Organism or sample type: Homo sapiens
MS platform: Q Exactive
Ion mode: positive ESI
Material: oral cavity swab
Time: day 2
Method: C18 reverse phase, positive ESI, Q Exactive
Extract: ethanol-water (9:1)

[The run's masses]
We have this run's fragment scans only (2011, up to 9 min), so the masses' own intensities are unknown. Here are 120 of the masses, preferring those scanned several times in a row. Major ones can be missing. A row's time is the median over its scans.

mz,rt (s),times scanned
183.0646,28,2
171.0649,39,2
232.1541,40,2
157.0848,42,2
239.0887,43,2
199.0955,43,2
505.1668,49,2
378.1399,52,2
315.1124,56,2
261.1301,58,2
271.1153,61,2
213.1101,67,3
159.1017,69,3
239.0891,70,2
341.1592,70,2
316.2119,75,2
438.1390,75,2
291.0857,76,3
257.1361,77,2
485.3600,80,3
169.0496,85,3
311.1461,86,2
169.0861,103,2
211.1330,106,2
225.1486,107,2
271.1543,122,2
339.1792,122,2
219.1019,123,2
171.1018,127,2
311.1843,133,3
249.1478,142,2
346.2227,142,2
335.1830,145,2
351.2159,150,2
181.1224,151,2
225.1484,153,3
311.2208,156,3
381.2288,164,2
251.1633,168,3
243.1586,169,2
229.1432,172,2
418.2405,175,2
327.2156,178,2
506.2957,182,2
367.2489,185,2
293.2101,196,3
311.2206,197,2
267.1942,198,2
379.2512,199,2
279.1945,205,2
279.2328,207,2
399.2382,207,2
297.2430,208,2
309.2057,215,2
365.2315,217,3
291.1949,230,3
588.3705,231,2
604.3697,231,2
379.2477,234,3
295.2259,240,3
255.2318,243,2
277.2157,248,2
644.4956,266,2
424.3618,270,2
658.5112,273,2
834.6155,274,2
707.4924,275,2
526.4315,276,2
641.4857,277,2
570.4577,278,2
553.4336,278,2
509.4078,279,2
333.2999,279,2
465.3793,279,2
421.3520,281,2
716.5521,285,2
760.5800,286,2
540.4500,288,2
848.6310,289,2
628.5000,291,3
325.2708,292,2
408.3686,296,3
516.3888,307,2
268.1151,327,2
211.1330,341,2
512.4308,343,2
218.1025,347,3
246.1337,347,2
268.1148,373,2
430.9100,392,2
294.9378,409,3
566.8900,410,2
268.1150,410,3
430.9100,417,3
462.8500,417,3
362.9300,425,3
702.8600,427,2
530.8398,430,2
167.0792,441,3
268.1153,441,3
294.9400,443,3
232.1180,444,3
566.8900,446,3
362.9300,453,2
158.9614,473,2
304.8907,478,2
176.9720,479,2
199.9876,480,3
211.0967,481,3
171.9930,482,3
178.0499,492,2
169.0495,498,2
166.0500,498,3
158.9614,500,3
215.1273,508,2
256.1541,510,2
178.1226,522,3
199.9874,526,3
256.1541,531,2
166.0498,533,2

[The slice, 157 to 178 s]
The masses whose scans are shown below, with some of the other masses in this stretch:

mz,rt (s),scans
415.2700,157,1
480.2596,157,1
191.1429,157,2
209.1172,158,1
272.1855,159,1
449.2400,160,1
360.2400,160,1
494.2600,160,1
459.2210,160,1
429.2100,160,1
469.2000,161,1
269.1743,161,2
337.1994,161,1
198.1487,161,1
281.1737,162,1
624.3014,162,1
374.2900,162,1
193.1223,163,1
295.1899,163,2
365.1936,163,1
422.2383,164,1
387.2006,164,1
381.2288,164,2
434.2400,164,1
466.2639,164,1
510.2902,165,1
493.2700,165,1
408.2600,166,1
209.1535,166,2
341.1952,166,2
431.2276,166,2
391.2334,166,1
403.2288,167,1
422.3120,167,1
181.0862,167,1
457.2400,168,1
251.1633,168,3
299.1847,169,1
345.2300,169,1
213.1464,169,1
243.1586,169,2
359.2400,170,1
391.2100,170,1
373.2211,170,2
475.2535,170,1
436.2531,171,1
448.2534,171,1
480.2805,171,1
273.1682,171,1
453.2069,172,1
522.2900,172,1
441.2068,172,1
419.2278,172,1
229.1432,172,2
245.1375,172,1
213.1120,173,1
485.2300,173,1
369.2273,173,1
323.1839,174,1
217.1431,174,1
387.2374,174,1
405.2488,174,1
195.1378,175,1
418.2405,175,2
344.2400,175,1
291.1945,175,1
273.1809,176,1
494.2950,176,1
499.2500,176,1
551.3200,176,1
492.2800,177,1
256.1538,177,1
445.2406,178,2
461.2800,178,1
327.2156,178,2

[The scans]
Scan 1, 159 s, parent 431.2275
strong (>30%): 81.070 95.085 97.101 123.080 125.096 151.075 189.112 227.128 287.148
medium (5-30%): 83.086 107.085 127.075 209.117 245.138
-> Best ion formula, uncertain: C21H35O9+.

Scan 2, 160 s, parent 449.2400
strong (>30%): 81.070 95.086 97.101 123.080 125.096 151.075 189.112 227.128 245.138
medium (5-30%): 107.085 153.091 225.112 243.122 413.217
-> Small ions: 107.085 C8H11+, 97.101 C7H13+, 95.086 C7H11+, 81.070 C6H9+. Candidate ion formulas, none certain: C21H37O10+ 0.79; C22H33N4O6+ 0.21. Top candidate: [M+H]+ of C21H36O10.

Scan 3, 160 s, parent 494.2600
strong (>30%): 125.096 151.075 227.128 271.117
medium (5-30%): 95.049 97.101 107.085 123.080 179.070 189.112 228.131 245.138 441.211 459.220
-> Ion C22H40NO11+, likely [M+NH4]+ of C22H36O11; structure open.

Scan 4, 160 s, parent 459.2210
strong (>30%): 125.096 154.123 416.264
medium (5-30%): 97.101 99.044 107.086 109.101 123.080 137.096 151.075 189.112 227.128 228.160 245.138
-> Comes out with scan 3, and together they fit one molecule, C22H36O11, as [M+NH4]+ there and [M+H-H2O]+ here. From this scan alone: Small ions: 109.101 C8H13+, 107.086 C8H11+, 97.101 C7H13+.

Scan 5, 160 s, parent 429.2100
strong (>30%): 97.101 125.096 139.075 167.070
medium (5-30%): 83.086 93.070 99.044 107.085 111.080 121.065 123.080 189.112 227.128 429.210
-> Best ion formula, uncertain: C21H33O9+. This scan alone may not settle the call.

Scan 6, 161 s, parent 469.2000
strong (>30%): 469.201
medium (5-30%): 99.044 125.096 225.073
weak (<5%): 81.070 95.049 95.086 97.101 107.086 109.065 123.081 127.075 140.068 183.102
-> Small ions: 107.086 C8H11+, 97.101 C7H13+, 95.086 C7H11+, 81.070 C6H9+.

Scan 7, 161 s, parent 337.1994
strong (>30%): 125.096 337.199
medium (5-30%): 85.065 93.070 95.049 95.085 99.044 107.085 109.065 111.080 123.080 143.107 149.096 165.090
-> Best ion formula, uncertain: C19H29O5+. This ion alone may not settle the call.

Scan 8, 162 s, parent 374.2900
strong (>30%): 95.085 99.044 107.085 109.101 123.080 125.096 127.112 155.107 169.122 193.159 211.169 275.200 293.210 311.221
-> Ion C20H40NO5+, likely [M+NH4]+ of C20H36O5; structure open. This scan alone may not settle the call.

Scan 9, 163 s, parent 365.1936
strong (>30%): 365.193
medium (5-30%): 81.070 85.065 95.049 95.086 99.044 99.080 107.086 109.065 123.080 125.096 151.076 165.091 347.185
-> Neutral losses: H2O to 347.185. Ion formula C20H29O6+; adduct and structure open. This scan alone may not settle the call.

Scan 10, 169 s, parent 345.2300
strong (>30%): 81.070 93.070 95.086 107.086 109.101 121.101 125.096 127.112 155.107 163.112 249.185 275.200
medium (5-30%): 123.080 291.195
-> Best ion formula, uncertain: C18H33O6+. This ion alone may not settle the call.

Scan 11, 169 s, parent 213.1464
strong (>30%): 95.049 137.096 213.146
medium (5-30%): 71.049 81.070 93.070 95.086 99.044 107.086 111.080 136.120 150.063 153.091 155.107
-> Best ion formula, uncertain: C10H22NaO3+. This ion alone may not settle the call.

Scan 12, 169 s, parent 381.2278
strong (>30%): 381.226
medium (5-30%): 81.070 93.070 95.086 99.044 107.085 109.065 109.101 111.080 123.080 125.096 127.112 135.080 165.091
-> Best ion formula, uncertain: C21H33O6+.

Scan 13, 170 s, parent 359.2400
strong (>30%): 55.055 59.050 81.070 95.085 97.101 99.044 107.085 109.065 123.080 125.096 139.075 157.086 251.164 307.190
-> Best ion formula, uncertain: C19H35O6+. This scan alone may not settle the call.

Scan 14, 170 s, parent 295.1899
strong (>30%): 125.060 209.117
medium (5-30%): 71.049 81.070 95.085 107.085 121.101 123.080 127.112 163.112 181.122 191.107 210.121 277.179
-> Neutral losses: H2O to 277.179. Ion C17H27O4+, likely [M+H]+ of C17H26O4; structure open.

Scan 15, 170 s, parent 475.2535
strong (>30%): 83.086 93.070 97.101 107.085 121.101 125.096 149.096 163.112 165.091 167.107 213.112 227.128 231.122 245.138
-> Best ion formula, uncertain: C23H39O10+. This ion alone may not settle the call.

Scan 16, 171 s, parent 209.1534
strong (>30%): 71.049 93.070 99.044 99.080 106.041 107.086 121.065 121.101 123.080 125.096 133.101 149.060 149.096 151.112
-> Ion C13H21O2+, likely [M+H]+ of C13H20O2; structure open.

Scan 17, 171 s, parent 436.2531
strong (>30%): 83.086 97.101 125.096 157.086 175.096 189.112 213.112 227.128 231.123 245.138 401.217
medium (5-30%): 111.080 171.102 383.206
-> Neutral losses: H2O + NH3 to 401.217. Best ion formula, uncertain: C20H38NO9+.

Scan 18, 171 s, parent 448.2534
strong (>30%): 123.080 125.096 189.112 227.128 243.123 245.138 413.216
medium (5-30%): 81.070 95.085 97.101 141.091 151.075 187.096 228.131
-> Neutral losses: H2O + NH3 to 413.216. Best ion formula, uncertain: C21H38NO9+.

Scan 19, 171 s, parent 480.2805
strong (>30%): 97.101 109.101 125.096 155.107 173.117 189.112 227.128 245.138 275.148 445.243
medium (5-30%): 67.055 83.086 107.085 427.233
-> Neutral losses: H2O + NH3 to 445.243. Best ion formula, uncertain: C22H42NO10+.

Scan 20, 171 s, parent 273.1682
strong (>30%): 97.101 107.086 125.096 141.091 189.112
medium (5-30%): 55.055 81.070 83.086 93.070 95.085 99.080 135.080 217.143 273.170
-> Small ions: 107.086 C8H11+, 97.101 C7H13+, 95.085 C7H11+, 83.086 C6H11+, 81.070 C6H9+.

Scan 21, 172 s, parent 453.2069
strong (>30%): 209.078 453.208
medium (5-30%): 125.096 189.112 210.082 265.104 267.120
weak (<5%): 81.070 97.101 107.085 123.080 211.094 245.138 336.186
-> Ion C21H34NaO9+, likely [M+Na]+ of C21H34O9; structure open.

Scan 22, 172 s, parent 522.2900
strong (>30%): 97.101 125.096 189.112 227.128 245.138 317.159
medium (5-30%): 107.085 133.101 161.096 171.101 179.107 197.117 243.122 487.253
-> Neutral losses: H2O + NH3 to 487.253. Best ion formula, uncertain: C24H44NO11+.

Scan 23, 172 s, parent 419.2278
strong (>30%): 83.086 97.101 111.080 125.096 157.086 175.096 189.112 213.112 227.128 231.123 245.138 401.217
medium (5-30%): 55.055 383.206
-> Neutral losses: H2O to 401.217, 2 H2O to 383.206. Best ion formula, uncertain: C20H35O9+.

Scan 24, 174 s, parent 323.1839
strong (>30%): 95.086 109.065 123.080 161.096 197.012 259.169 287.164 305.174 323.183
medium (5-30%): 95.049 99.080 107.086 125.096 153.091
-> Neutral losses: H2O to 305.174, 2 H2O to 287.164, CH2O2 + H2O to 259.169. Ion formula C18H27O5+; adduct and structure open. This scan alone may not settle the call.

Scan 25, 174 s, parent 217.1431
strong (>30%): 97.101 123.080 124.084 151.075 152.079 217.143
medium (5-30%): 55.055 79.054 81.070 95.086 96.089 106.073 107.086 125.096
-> Best ion formula, uncertain: C11H21O4+. Possibly formed in the source.

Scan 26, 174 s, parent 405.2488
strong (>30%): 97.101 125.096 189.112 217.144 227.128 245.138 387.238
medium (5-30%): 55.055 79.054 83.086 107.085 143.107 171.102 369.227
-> Neutral losses: H2O to 387.238, 2 H2O to 369.227. Best ion formula, uncertain: C20H37O8+.

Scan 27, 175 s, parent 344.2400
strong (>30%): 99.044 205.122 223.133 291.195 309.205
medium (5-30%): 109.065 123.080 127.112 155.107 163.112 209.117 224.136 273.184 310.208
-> Best ion formula, uncertain: C18H34NO5+. This scan alone may not settle the call.

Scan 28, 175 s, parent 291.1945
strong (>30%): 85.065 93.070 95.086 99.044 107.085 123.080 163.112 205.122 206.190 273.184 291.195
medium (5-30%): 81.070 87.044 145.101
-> Neutral losses: H2O to 273.184. Ion formula C18H27O3+; adduct and structure open.

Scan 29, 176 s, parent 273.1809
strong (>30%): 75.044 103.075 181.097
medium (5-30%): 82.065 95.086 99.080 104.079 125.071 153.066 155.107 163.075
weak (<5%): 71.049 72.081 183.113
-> Small ions: 95.086 C7H11+, 82.065 C5H8N+, 75.044 C3H7O2+.

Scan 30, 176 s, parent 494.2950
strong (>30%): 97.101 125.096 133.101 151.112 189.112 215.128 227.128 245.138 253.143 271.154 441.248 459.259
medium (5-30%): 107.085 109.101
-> Neutral losses: H2O + NH3 to 459.259. Best ion formula, uncertain: C23H44NO10+.

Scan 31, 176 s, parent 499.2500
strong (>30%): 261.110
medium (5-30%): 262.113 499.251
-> Best ion formula, uncertain: C23H40NaO10+.

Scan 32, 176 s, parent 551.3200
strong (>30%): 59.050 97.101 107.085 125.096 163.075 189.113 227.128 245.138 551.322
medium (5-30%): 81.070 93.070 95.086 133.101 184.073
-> Small ions: 107.085 C8H11+, 97.101 C7H13+, 95.086 C7H11+, 81.070 C6H9+, 59.050 C3H7O+. Candidate ion formulas, none certain: C30H47O9+ 0.27.

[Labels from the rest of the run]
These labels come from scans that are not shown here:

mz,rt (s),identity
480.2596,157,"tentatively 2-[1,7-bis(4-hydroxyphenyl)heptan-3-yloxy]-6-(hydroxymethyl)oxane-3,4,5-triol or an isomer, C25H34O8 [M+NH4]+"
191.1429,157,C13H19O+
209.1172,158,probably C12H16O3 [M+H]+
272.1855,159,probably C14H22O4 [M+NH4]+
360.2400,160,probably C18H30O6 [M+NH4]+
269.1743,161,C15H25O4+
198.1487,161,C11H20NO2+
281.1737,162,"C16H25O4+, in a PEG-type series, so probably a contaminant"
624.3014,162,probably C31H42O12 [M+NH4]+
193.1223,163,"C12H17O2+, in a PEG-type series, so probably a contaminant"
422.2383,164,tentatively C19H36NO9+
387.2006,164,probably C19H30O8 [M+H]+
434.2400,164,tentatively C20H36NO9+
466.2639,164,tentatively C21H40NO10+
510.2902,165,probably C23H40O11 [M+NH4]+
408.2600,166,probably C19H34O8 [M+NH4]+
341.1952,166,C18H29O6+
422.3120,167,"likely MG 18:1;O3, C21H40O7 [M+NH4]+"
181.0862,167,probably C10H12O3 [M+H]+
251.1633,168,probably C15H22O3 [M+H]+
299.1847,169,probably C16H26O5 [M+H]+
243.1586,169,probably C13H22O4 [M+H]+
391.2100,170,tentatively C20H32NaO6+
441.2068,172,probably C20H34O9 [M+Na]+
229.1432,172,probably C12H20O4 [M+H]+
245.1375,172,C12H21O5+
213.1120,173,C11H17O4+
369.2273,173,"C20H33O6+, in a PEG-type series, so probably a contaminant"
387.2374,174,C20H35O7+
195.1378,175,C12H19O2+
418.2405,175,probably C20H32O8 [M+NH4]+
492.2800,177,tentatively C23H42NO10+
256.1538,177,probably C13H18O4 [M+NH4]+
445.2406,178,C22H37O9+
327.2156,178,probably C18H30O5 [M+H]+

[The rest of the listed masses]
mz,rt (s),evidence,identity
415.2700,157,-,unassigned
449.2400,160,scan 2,unassigned
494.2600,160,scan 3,probably C22H36O11 [M+NH4]+
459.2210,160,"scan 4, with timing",probably [M+H-H2O]+ of the molecule that gives 494.2600 (C22H36O11)
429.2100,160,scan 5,tentatively C21H33O9+
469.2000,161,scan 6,unassigned
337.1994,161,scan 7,tentatively C19H29O5+
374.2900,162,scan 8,probably C20H36O5 [M+NH4]+
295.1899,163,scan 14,probably C17H26O4 [M+H]+
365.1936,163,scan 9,probably C20H29O6+
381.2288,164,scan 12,tentatively C21H33O6+
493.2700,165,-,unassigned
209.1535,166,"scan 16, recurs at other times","probably C13H20O2 [M+H]+ (perhaps background, or a peak's tail)"
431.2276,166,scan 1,tentatively C21H35O9+
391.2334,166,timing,probably [M+H]+ of the molecule that gives 408.2600 (C19H34O8)
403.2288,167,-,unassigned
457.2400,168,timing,probably [M+H-2H2O]+ of the molecule that gives 510.2902 (C23H40O11)
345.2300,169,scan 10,tentatively C18H33O6+
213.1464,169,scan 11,tentatively C10H22NaO3+
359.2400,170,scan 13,tentatively C19H35O6+
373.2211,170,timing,probably [M+H-H2O]+ of the molecule that gives 408.2600 (C19H34O8)
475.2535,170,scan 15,tentatively C23H39O10+
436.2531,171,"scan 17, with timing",probably [M+NH4]+ of the molecule that gives 441.2068 (C20H34O9)
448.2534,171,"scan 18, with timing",probably [M+NH4]+ of the molecule that gives 453.2069 (C21H34O9)
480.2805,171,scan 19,tentatively C22H42NO10+
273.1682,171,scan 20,unassigned
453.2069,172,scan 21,probably C21H34O9 [M+Na]+
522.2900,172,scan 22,tentatively C24H44NO11+
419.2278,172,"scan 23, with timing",probably [M+H]+ of the molecule that gives 441.2068 (C20H34O9)
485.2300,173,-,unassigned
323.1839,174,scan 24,probably C18H27O5+
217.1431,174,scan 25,tentatively C11H21O4+
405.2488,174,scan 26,tentatively C20H37O8+
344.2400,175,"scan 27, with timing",probably [M+NH4]+ of the molecule that gives 327.2156 (C18H30O5)
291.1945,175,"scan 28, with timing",probably [M+H-2H2O]+ of the molecule that gives 327.2156 (C18H30O5)
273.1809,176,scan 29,unassigned
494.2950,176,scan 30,tentatively C23H44NO10+
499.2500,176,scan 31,tentatively C23H40NaO10+
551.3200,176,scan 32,unassigned
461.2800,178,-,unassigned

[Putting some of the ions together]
- At 160 s, 2 masses probably come from one molecule, C22H36O11: 494.2600 [M+NH4]+ and 459.2210 [M+H-H2O]+.
- At 165 s, 2 masses probably come from one molecule, C23H40O11: 510.2902 [M+NH4]+ and 457.2400 [M+H-2H2O]+.
- At 166 s, 3 masses probably come from one molecule, C19H34O8: 408.2600 [M+NH4]+, 391.2334 [M+H]+ and 373.2211 [M+H-H2O]+.
- At 172 s, 2 masses probably come from one molecule, C21H34O9: 453.2069 [M+Na]+ and 448.2534 [M+NH4]+.
- At 172 s, 3 masses probably come from one molecule, C20H34O9: 441.2068 [M+Na]+, 419.2278 [M+H]+ and 436.2531 [M+NH4]+.
- At 178 s, 3 masses probably come from one molecule, C18H30O5: 327.2156 [M+H]+, 344.2400 [M+NH4]+ and 291.1945 [M+H-2H2O]+.